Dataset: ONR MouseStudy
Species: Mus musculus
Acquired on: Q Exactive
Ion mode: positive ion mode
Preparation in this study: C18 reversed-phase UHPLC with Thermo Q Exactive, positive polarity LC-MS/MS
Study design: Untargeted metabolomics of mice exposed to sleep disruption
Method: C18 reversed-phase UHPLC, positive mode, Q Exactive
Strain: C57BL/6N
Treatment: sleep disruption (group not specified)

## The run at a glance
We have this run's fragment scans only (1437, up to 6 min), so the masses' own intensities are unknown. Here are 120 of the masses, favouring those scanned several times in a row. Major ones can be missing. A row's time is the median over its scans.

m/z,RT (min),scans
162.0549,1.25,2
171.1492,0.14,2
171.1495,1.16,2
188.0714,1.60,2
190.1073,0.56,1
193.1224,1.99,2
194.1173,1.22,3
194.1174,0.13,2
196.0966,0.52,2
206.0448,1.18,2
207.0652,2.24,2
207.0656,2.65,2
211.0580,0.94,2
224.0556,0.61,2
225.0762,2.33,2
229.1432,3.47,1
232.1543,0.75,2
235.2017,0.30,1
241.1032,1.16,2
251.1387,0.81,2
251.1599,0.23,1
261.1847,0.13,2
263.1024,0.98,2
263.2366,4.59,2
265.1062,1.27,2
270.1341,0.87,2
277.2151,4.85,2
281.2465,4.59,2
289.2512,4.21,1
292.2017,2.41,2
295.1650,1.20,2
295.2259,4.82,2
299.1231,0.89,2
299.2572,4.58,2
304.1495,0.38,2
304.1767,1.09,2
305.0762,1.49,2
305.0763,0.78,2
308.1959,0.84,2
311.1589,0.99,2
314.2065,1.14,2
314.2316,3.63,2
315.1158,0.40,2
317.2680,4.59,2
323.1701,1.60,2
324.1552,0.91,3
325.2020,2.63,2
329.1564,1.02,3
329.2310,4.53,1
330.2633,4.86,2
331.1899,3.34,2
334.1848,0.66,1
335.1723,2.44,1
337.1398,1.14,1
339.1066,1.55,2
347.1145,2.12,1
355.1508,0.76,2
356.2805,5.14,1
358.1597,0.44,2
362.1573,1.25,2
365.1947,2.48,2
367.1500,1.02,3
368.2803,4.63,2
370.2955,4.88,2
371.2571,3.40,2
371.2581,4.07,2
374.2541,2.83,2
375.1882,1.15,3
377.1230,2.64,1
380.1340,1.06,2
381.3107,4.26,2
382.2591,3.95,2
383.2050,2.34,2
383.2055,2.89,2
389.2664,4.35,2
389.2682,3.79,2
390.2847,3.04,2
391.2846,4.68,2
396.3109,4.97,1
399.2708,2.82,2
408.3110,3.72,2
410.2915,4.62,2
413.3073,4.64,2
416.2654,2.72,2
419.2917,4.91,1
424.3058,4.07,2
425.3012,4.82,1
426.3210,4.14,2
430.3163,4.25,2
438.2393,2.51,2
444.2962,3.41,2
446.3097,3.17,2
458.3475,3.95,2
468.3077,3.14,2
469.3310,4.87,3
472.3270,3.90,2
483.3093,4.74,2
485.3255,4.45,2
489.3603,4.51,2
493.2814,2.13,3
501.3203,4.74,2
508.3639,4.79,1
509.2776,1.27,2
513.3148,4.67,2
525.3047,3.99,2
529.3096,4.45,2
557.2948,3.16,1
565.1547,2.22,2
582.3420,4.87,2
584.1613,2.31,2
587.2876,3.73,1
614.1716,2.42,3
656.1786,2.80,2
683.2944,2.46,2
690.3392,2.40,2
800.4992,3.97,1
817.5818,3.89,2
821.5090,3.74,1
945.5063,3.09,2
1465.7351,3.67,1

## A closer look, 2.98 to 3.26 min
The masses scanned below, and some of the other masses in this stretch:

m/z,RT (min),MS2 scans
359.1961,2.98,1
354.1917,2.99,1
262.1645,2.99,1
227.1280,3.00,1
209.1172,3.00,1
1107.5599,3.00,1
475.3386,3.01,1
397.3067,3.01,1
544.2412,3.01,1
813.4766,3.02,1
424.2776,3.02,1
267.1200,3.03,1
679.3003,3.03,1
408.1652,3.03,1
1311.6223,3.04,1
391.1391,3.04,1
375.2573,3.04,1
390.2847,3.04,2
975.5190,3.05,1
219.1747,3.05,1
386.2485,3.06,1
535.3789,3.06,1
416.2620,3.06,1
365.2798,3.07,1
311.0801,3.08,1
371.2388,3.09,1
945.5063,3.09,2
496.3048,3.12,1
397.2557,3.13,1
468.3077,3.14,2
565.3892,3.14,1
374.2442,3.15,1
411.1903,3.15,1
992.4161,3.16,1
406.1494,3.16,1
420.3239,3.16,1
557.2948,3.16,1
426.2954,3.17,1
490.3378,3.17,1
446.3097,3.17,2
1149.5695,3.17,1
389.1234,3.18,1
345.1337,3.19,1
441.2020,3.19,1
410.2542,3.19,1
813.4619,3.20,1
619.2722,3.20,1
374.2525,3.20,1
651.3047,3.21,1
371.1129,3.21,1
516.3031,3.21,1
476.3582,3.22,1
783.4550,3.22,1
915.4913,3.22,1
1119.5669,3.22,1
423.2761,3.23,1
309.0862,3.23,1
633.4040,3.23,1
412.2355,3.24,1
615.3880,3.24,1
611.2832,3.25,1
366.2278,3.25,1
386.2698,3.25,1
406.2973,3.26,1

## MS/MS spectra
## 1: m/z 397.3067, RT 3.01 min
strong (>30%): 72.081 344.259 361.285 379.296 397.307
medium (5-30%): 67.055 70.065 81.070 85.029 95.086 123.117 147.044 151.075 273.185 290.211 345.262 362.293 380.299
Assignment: Ion formula C22H41N2O4+; adduct and structure open. Possibly formed in the source. Confidence 0.97.
Peak formulas, by exact mass: 67.055 C5H7+; 70.065 C4H8N+; 72.081 C4H10N+; 81.070 C6H9+; 85.029 C4H5O2+; 95.086 C7H11+; 123.117 C9H15+; 147.044 C9H7O2+; 151.075 C9H11O2+; 344.259 C22H34NO2+; 361.285 C22H37N2O2+; 362.293 C22H38N2O2+•; 379.296 C22H39N2O3+; 397.307 precursor

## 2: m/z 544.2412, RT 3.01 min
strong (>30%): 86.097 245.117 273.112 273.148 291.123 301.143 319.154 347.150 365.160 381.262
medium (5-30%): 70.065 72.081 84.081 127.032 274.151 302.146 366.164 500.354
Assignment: Ion formula C25H38NO12+; adduct and structure open. Confidence 0.98.
Peak formulas, by exact mass: 245.117 C15H17O3+; 273.112 C16H17O4+; 273.148 C17H21O3+; 291.123 C16H19O5+; 301.143 C18H21O4+; 319.154 C18H23O5+; 347.150 C19H23O6+; 365.160 C19H25O7+; 381.262 C22H37O5+

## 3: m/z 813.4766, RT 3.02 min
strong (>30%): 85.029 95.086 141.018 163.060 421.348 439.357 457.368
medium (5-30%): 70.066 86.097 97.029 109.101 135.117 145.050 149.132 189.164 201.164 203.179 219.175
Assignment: Fragments with one fitting formula: 149.132 C11H17+, 135.117 C10H15+, 109.101 C8H13+, 95.086 C7H11+, 86.097 C5H12N+, 85.029 C4H5O2+, 70.066 C4H8N+. Possible markers: 86.097 (leucine or isoleucine immonium), 70.066 (proline immonium). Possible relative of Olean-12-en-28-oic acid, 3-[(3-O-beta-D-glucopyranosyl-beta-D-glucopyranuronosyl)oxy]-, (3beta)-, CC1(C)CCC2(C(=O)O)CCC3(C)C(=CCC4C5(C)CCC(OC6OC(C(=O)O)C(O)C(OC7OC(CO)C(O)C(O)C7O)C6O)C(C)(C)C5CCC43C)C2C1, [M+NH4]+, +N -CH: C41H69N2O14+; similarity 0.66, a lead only.

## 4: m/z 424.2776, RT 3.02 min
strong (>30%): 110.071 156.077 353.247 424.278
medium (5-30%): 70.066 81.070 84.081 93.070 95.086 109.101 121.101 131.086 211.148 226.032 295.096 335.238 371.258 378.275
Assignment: Fragments with one fitting formula: 131.086 C10H11+, 109.101 C8H13+, 95.086 C7H11+, 93.070 C7H9+, 84.081 C5H10N+, 81.070 C6H9+, 70.066 C4H8N+. Possible markers: 84.081 (lysine or pipecolate immonium), 70.066 (proline immonium).

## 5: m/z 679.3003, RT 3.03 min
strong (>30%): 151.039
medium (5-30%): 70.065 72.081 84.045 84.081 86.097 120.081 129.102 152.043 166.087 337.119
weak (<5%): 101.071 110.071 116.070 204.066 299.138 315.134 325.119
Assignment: Fragments with one fitting formula: 120.081 C8H10N+, 86.097 C5H12N+, 84.081 C5H10N+, 84.045 C4H6NO+, 72.081 C4H10N+, 70.065 C4H8N+. Possible markers: 86.097 (leucine or isoleucine immonium), 70.065 (proline immonium).

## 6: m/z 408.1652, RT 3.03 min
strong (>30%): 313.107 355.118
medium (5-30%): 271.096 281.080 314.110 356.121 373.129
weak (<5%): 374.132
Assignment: Tentatively COc1cc(CCC(=O)O)cc(-c2cc(CCC(=O)O)cc(OC)c2O)c1O (C20H22O8, [M+NH4]+). Confidence 0.64. Class: Phenylpropanoic acids.
Peak formulas, by exact mass: 271.096 C16H15O4+; 281.080 C17H13O4+; 313.107 C18H17O5+; 355.118 C20H19O6+; 373.129 C20H21O7+
Possible structures for C20H22O8 [M+NH4]+ (probability): COc1cc(CCC(=O)O)cc(-c2cc(CCC(=O)O)cc(OC)c2O)c1O (64%); not listed (36%)

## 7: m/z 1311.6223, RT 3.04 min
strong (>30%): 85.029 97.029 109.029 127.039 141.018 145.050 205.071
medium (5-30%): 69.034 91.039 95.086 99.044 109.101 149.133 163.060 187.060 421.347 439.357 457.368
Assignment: Ion formula C61H99O30+; adduct and structure open. Confidence 0.92.
Peak formulas, by exact mass: 69.034 C4H5O+; 85.029 C4H5O2+; 91.039 C3H7O3+; 95.086 C7H11+; 97.029 C5H5O2+; 99.044 C5H7O2+; 109.029 C6H5O2+; 109.101 C8H13+; 127.039 C6H7O3+; 141.018 C6H5O4+; 145.050 C6H9O4+; 149.133 C11H17+; 163.060 C6H11O5+; 187.060 C8H11O5+; 205.071 C8H13O6+; 421.347 C30H45O+; 439.357 C30H47O2+; 457.368 C30H49O3+

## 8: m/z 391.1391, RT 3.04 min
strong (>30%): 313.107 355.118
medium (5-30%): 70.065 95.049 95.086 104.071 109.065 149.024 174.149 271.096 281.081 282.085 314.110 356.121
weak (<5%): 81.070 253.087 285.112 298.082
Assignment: Comes out with scan 6, and together they fit one molecule, C20H22O8, as [M+NH4]+ there and [M+H]+ here. The ion is then C20H23O8+.
Peak formulas, by exact mass: 81.070 C6H9+; 95.049 C6H7O+; 95.086 C7H11+; 109.065 C7H9O+; 149.024 C8H5O3+; 253.087 C16H13O3+; 271.096 C16H15O4+; 281.081 C17H13O4+; 285.112 C17H17O4+; 313.107 C18H17O5+; 355.118 C20H19O6+

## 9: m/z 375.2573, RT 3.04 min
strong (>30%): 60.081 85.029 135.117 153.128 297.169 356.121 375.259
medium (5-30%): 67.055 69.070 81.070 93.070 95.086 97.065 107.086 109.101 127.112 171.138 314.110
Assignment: Best ion formula, uncertain: C19H36NO6+. What was isolated is the M+1 isotope of that ion. Confidence 0.63.

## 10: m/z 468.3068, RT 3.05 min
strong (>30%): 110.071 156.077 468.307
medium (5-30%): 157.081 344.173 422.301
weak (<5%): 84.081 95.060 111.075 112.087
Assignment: Ion C24H42N3O6+, likely [M+H]+ of C24H41N3O6; structure open. Confidence 0.94. Class: Carboxylic acids and derivatives.
Peak formulas, by exact mass: 95.060 C5H7N2+; 110.071 C5H8N3+; 156.077 C6H10N3O2+; 422.301 C23H40N3O4+; 468.307 precursor

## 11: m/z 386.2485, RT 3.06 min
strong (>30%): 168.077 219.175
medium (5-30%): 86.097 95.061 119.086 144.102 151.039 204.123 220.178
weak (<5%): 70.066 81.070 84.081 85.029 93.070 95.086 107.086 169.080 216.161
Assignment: Fragments with one fitting formula: 119.086 C9H11+, 95.061 C5H7N2+, 86.097 C5H12N+.

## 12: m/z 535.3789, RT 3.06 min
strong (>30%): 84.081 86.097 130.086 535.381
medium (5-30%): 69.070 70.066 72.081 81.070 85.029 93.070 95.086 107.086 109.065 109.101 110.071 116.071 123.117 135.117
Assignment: Fragments with one fitting formula: 135.117 C10H15+, 123.117 C9H15+, 116.071 C5H10NO2+, 109.101 C8H13+, 107.086 C8H11+, 95.086 C7H11+, 93.070 C7H9+, 86.097 C5H12N+, 85.029 C4H5O2+, 84.081 C5H10N+, 81.070 C6H9+, 72.081 C4H10N+, 70.066 C4H8N+, 69.070 C5H9+. Possible markers: 84.081 (lysine or pipecolate immonium), 70.066 (proline immonium).

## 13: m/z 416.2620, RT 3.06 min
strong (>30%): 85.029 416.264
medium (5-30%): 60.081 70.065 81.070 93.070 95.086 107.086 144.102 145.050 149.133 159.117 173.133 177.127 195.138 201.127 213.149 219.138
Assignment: Ion C21H38NO7+, likely [M+H]+ of C21H37NO7; structure open. Confidence 0.96. Class: Fatty Acyls.
Peak formulas, by exact mass: 60.081 C3H10N+; 70.065 C4H8N+; 81.070 C6H9+; 85.029 C4H5O2+; 93.070 C7H9+; 95.086 C7H11+; 107.086 C8H11+; 144.102 C7H14NO2+; 145.050 C6H9O4+; 149.133 C11H17+; 159.117 C12H15+; 173.133 C13H17+; 177.127 C12H17O+; 195.138 C12H19O2+; 201.127 C14H17O+; 213.149 C12H21O3+; 219.138 C14H19O2+; 416.264 precursor

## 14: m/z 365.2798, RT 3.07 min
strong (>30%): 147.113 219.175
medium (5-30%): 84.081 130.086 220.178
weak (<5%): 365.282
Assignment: Ion C21H37N2O3+, likely [M+H]+ of C21H36N2O3; structure open. Confidence 0.99. Class: Carboxylic acids and derivatives.
Peak formulas, by exact mass: 84.081 C5H10N+; 130.086 C6H12NO2+; 147.113 C6H15N2O2+; 219.175 C15H23O+; 365.282 precursor
Possible structures for C21H36N2O3 [M+H]+ (probability): CC(C)(C)c1cc(CNCCCCC(N)C(=O)O)cc(C(C)(C)C)c1O (in silico) (20%); not listed (80%)

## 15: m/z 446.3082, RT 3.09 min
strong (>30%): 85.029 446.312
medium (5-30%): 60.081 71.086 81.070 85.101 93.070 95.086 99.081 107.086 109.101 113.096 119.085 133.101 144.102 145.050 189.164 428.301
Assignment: Likely the lipid CAR 16:1;O3 (C23H43NO7, [M+H]+). Confidence 0.86.
Peak formulas, by exact mass: 60.081 C3H10N+; 71.086 C5H11+; 81.070 C6H9+; 85.029 C4H5O2+; 85.101 C6H13+; 93.070 C7H9+; 95.086 C7H11+; 99.081 C6H11O+; 107.086 C8H11+; 109.101 C8H13+; 113.096 C7H13O+; 119.085 C9H11+; 133.101 C10H13+; 144.102 C7H14NO2+; 145.050 C6H9O4+; 189.164 C14H21+; 428.301 C23H42NO6+; 446.312 precursor

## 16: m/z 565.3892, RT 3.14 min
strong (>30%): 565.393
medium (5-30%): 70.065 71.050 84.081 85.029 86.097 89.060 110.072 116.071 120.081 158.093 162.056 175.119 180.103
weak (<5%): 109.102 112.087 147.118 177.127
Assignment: Fragments with one fitting formula: 147.118 C11H15+, 120.081 C8H10N+, 116.071 C5H10NO2+, 109.102 C8H13+, 89.060 C4H9O2+, 86.097 C5H12N+, 85.029 C4H5O2+, 84.081 C5H10N+, 71.050 C4H7O+, 70.065 C4H8N+. Possible markers: 120.081 (phenylalanine immonium), 89.060 (polyethylene glycol unit), 86.097 (leucine or isoleucine immonium).

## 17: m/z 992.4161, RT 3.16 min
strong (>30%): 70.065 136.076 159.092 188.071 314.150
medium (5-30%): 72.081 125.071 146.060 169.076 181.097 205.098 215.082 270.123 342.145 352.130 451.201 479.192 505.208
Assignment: Legumenin, CC(C)C1NC(=O)C2NC(=O)C(Cc3ccc(O)cc3)NC(=O)C3CCCN3C(=O)C3CC(Oc4ccc(cc4)CC(NC1=O)C(=O)NC(C(C)O)C(=O)NC(C(=O)O)Cc1cn2c2ccccc12)C(=O)N3 or a close isomer (C50H57N9O13, [M+H]+). Confidence 0.93.
Peak formulas, by exact mass: 70.065 C4H8N+; 72.081 C4H10N+; 125.071 C6H9N2O+; 136.076 C8H10NO+; 146.060 C9H8NO+; 159.092 C10H11N2+; 169.076 C11H9N2+; 181.097 C9H13N2O2+; 188.071 C11H10NO2+; 205.098 C11H13N2O2+; 215.082 C12H11N2O2+; 270.123 C15H16N3O2+; 314.150 C17H20N3O3+
Possible structures for C50H57N9O13 [M+H]+ (probability): Legumenin, CC(C)C1NC(=O)C2NC(=O)C(Cc3ccc(O)cc3)NC(=O)C3CCCN3C(=O)C3CC(Oc4ccc(cc4)CC(NC1=O)C(=O)NC(C(C)O)C(=O)NC(C(=O)O)Cc1cn2c2ccccc12)C(=O)N3 (40%); not listed (60%)

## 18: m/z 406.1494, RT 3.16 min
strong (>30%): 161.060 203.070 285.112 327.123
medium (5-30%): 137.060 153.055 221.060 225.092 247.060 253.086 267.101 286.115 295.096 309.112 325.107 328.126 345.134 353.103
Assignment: Ion C20H24NO8+, likely [M+NH4]+ of C20H20O8; structure open. Confidence 0.98.
Peak formulas, by exact mass: 137.060 C8H9O2+; 153.055 C8H9O3+; 161.060 C10H9O2+; 203.070 C12H11O3+; 221.060 C15H9O2+; 225.092 C15H13O2+; 247.060 C13H11O5+; 253.086 C16H13O3+; 267.101 C17H15O3+; 285.112 C17H17O4+; 295.096 C18H15O4+; 309.112 C19H17O4+; 325.107 C19H17O5+; 327.123 C19H19O5+; 345.134 C19H21O6+; 353.103 C20H17O6+
Possible structures for C20H20O8 [M+NH4]+ (probability): COc1cc(C2Oc3c(OC)cc(CCC(=O)O)cc3C2C(=O)O)ccc1O (in silico) (12%); COc1cc(C2OC(O)C3C(c4ccc(O)c(OC)c4)OC(=O)C23)ccc1O (4%); COc1cc(C2c3cc(O)c(OC)cc3C(CC(=O)O)C2C(=O)O)ccc1O (4%); not listed (80%)

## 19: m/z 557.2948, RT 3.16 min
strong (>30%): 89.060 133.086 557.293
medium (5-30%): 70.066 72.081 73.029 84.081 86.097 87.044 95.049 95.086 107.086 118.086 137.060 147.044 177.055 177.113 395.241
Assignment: Neutral losses: C6H10O5 to 395.241. Fragments with one fitting formula: 118.086 C5H12NO2+, 107.086 C8H11+, 95.086 C7H11+, 89.060 C4H9O2+, 87.044 C4H7O2+, 86.097 C5H12N+, 84.081 C5H10N+, 73.029 C3H5O2+, 72.081 C4H10N+, 70.066 C4H8N+. Possible markers: 89.060 (polyethylene glycol unit), 86.097 (leucine or isoleucine immonium).

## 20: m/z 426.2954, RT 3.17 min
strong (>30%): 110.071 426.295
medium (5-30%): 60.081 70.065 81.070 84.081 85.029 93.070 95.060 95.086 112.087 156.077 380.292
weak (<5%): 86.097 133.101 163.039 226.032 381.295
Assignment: Best ion formula, uncertain: C22H40N3O5+. Confidence 0.53.
Peak formulas, by exact mass: 60.081 C3H10N+; 70.065 C4H8N+; 81.070 C6H9+; 84.081 C5H10N+; 85.029 C4H5O2+; 86.097 C5H12N+; 93.070 C7H9+; 95.060 C5H7N2+; 95.086 C7H11+; 110.071 C5H8N3+; 112.087 C5H10N3+; 133.101 C10H13+; 156.077 C6H10N3O2+; 163.039 C9H7O3+; 380.292 C21H38N3O3+; 426.295 precursor

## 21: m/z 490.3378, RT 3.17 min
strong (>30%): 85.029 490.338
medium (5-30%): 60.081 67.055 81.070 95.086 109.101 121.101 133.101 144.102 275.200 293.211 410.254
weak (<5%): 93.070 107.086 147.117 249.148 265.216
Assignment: Tentatively the lipid CAR 18:1;O4 (C25H47NO8, [M+H]+). Confidence 0.86.
Peak formulas, by exact mass: 60.081 C3H10N+; 67.055 C5H7+; 81.070 C6H9+; 85.029 C4H5O2+; 93.070 C7H9+; 95.086 C7H11+; 107.086 C8H11+; 109.101 C8H13+; 133.101 C10H13+; 144.102 C7H14NO2+; 147.117 C11H15+; 249.148 C15H21O3+; 265.216 C17H29O2+; 410.254 C22H36NO6+; 490.338 precursor

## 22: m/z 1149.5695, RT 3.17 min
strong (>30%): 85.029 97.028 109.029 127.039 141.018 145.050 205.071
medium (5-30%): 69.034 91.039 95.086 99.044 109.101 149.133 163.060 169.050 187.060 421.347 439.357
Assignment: [M+H]+ of C55H88O25; a weak lead is CC(=O)OC1CC(C)(C)CC2C3=CCC4C5(C)CCC(OC6OC(C(=O)O)C(O)C(OC7OCC(O)C(O)C7OC7OC(CO)C(O)C(O)C7O)C6OC6OC(CO)C(O)C(O)C6O)C(C)(C)C5CCC4(C)C3(C)CC(O)C12CO or something close to it. Confidence 0.51.
Peak formulas, by exact mass: 69.034 C4H5O+; 85.029 C4H5O2+; 91.039 C3H7O3+; 95.086 C7H11+; 97.028 C5H5O2+; 99.044 C5H7O2+; 109.029 C6H5O2+; 109.101 C8H13+; 127.039 C6H7O3+; 141.018 C6H5O4+; 145.050 C6H9O4+; 149.133 C11H17+; 163.060 C6H11O5+; 169.050 C8H9O4+; 187.060 C8H11O5+; 205.071 C8H13O6+; 421.347 C30H45O+; 439.357 C30H47O2+

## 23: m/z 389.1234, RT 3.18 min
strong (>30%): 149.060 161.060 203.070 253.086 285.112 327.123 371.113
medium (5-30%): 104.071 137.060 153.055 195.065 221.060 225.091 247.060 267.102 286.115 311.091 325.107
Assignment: Comes out with scan 18, and together they fit one molecule, C20H20O8, as [M+NH4]+ there and [M+H]+ here. The ion is then C20H21O8+.
Peak formulas, by exact mass: 137.060 C8H9O2+; 149.060 C9H9O2+; 153.055 C8H9O3+; 161.060 C10H9O2+; 195.065 C10H11O4+; 203.070 C12H11O3+; 221.060 C15H9O2+; 225.091 C15H13O2+; 247.060 C13H11O5+; 253.086 C16H13O3+; 267.102 C17H15O3+; 285.112 C17H17O4+; 311.091 C18H15O5+; 325.107 C19H17O5+; 327.123 C19H19O5+; 371.113 C20H19O7+
Possible structures for C20H20O8 [M+H]+ (probability): COc1cc(C2OC(O)C3C(c4ccc(O)c(OC)c4)OC(=O)C23)ccc1O (4%); COc1cc(C2C(C(=O)O)C(c3ccc(O)c(OC)c3)C2C(=O)O)ccc1O (3%); COc1cc(C2c3cc(O)c(OC)cc3C(CC(=O)O)C2C(=O)O)ccc1O (3%); COc1cc(C2Oc3c(OC)cc(CCC(=O)O)cc3C2C(=O)O)ccc1O (in silico) (3%); not listed (87%)

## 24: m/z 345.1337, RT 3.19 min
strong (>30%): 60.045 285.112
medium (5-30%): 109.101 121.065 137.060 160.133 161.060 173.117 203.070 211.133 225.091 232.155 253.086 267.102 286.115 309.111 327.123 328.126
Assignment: Best ion formula, uncertain: C19H21O6+. A better scan would help confirm this.

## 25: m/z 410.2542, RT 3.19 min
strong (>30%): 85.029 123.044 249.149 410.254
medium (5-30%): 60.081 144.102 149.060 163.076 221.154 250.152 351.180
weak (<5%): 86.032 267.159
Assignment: CAR 15:4;O2, C22H35NO6, [M+H]+; acylcarnitine by its class-specific fragments.
Peak formulas, by exact mass: 60.081 C3H10N+; 85.029 C4H5O2+; 123.044 C7H7O2+; 144.102 C7H14NO2+; 149.060 C9H9O2+; 163.076 C10H11O2+; 221.154 C14H21O2+; 249.149 C15H21O3+; 351.180 C19H27O6+; 410.254 precursor

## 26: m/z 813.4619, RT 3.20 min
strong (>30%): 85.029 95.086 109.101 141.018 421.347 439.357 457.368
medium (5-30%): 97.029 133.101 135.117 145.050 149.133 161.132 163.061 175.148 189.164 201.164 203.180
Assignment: Fragments with one fitting formula: 161.132 C12H17+, 149.133 C11H17+, 135.117 C10H15+, 133.101 C10H13+, 109.101 C8H13+, 95.086 C7H11+, 85.029 C4H5O2+.

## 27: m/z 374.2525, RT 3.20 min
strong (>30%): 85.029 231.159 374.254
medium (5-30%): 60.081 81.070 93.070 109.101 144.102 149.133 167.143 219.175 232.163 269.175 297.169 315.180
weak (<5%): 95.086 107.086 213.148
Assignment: acylcarnitine; CAR 12:1;O2; C19H35NO6; [M+H]+.
Peak formulas, by exact mass: 60.081 C3H10N+; 81.070 C6H9+; 85.029 C4H5O2+; 93.070 C7H9+; 95.086 C7H11+; 107.086 C8H11+; 109.101 C8H13+; 144.102 C7H14NO2+; 149.133 C11H17+; 167.143 C11H19O+; 213.148 C12H21O3+; 231.159 C12H23O4+; 269.175 C15H25O4+; 297.169 C16H25O5+; 315.180 C16H27O6+; 374.254 precursor

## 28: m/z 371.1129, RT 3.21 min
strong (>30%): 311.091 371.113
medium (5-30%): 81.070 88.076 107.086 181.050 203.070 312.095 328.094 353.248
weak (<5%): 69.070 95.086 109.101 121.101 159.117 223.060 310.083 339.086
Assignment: Elutes with scan 18, and the two masses fit one molecule, C20H20O8, as [M+NH4]+ there and [M+H-H2O]+ here. That would make the ion C20H19O7+.
Peak formulas, by exact mass: 69.070 C5H9+; 81.070 C6H9+; 95.086 C7H11+; 107.086 C8H11+; 109.101 C8H13+; 159.117 C12H15+; 181.050 C9H9O4+; 203.070 C12H11O3+; 223.060 C11H11O5+; 310.083 C18H14O5+•; 311.091 C18H15O5+; 328.094 C18H16O6+•; 339.086 C19H15O6+; 371.113 precursor

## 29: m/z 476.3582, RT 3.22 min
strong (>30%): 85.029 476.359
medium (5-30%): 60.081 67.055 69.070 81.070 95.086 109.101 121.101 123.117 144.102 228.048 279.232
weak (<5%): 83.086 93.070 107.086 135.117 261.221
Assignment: Tentatively the lipid CAR 18:0;O3 (C25H49NO7, [M+H]+). Confidence 0.82.
Peak formulas, by exact mass: 60.081 C3H10N+; 67.055 C5H7+; 69.070 C5H9+; 81.070 C6H9+; 83.086 C6H11+; 85.029 C4H5O2+; 93.070 C7H9+; 95.086 C7H11+; 107.086 C8H11+; 109.101 C8H13+; 123.117 C9H15+; 135.117 C10H15+; 144.102 C7H14NO2+; 261.221 C18H29O+; 476.359 precursor

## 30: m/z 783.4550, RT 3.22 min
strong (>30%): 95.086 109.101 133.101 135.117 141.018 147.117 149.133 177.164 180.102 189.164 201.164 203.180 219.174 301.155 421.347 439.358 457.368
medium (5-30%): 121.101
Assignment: Fragments with one fitting formula: 149.133 C11H17+, 147.117 C11H15+, 135.117 C10H15+, 133.101 C10H13+, 109.101 C8H13+, 95.086 C7H11+.

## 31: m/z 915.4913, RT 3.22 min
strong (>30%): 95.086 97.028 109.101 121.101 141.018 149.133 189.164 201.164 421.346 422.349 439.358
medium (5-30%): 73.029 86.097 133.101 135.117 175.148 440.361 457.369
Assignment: Fragments with one fitting formula: 149.133 C11H17+, 135.117 C10H15+, 133.101 C10H13+, 109.101 C8H13+, 95.086 C7H11+, 86.097 C5H12N+, 73.029 C3H5O2+. Possible markers: 86.097 (leucine or isoleucine immonium).

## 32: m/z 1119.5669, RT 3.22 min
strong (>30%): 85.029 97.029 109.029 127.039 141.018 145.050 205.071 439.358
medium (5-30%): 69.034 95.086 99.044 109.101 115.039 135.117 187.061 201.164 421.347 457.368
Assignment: Fragments with one fitting formula: 135.117 C10H15+, 115.039 C5H7O3+, 109.101 C8H13+, 95.086 C7H11+, 85.029 C4H5O2+, 69.034 C4H5O+.

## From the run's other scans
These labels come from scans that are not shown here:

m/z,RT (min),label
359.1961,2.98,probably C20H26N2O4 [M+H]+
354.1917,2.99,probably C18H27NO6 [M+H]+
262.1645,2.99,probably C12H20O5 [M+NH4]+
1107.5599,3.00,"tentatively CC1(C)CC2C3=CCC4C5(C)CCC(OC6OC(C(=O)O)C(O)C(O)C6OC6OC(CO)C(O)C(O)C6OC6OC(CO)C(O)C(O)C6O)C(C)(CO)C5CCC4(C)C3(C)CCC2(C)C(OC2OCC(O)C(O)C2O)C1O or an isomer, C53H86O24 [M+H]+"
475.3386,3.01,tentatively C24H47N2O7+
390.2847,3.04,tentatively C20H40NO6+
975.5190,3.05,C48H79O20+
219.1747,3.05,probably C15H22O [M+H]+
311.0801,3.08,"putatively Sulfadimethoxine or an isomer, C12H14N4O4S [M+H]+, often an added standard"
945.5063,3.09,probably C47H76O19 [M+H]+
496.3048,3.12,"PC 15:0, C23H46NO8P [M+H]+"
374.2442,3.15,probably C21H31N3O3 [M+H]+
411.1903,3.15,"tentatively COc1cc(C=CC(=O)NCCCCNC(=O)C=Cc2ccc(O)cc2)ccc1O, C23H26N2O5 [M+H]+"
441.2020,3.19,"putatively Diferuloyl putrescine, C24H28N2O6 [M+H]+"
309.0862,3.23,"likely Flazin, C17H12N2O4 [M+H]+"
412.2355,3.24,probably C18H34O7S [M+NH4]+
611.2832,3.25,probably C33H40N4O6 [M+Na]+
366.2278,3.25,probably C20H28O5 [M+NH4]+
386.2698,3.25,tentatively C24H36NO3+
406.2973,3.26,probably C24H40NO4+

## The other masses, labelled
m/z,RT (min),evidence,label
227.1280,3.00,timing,probably [M+H-H2O]+ of the molecule that gives 262.1645 (C12H20O5)
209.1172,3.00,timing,probably [M+H-2H2O]+ of the molecule that gives 262.1645 (C12H20O5)
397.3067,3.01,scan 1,C22H41N2O4+
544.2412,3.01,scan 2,C25H38NO12+
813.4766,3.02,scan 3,not assigned
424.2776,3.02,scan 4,not assigned
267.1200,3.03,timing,probably [M+Na]+ of the molecule that gives 262.1645 (C12H20O5)
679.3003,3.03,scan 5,not assigned
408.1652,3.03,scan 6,"tentatively COc1cc(CCC(=O)O)cc(-c2cc(CCC(=O)O)cc(OC)c2O)c1O, C20H22O8 [M+NH4]+"
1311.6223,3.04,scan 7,C61H99O30+
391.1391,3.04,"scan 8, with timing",probably [M+H]+ of the molecule that gives 408.1652 (C20H22O8)
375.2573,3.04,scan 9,perhaps an isotope peak of C19H36NO6+
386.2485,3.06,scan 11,not assigned
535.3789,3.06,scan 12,not assigned
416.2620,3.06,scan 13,probably C21H37NO7 [M+H]+
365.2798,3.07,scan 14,probably C21H36N2O3 [M+H]+
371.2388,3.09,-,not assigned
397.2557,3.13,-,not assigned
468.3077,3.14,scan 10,probably C24H41N3O6 [M+H]+
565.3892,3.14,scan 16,not assigned
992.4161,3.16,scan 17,"Legumenin or an isomer, C50H57N9O13 [M+H]+"
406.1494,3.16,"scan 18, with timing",probably [M+NH4]+ of the molecule that gives 389.1234 (C20H20O8)
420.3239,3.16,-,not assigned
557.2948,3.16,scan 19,not assigned
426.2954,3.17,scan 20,tentatively C22H40N3O5+
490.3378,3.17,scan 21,"tentatively CAR 18:1;O4, C25H47NO8 [M+H]+"
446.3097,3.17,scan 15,"likely CAR 16:1;O3, C23H43NO7 [M+H]+"
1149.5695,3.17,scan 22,"tentatively CC(=O)OC1CC(C)(C)CC2C3=CCC4C5(C)CCC(OC6OC(C(=O)O)C(O)C(OC7OCC(O)C(O)C7OC7OC(CO)C(O)C(O)C7O)C6OC6OC(CO)C(O)C(O)C6O)C(C)(C)C5CCC4(C)C3(C)CC(O)C12CO or an isomer, C55H88O25 [M+H]+"
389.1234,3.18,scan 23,probably C20H20O8 [M+H]+
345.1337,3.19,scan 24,tentatively C19H21O6+
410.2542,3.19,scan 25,"CAR 15:4;O2, C22H35NO6 [M+H]+"
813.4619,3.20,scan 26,not assigned
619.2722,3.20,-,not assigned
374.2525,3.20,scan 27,"CAR 12:1;O2, C19H35NO6 [M+H]+"
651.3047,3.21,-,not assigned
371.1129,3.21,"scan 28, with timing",probably [M+H-H2O]+ of the molecule that gives 389.1234 (C20H20O8)
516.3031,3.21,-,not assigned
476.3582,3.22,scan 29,"tentatively CAR 18:0;O3, C25H49NO7 [M+H]+"
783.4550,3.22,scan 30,not assigned
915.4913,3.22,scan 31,not assigned
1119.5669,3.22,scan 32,not assigned
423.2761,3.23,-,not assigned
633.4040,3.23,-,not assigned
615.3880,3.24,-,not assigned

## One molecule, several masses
- At 2.99 min, 4 masses probably come from one molecule, C12H20O5: 262.1645 [M+NH4]+, 267.1200 [M+Na]+, 227.1280 [M+H-H2O]+ and 209.1172 [M+H-2H2O]+.
- At 3.03 min, 2 masses probably come from one molecule, tentatively COc1cc(CCC(=O)O)cc(-c2cc(CCC(=O)O)cc(OC)c2O)c1O (C20H22O8): 408.1652 [M+NH4]+ and 391.1391 [M+H]+.
- At 3.18 min, 3 masses probably come from one molecule, C20H20O8: 389.1234 [M+H]+, 406.1494 [M+NH4]+ and 371.1129 [M+H-H2O]+.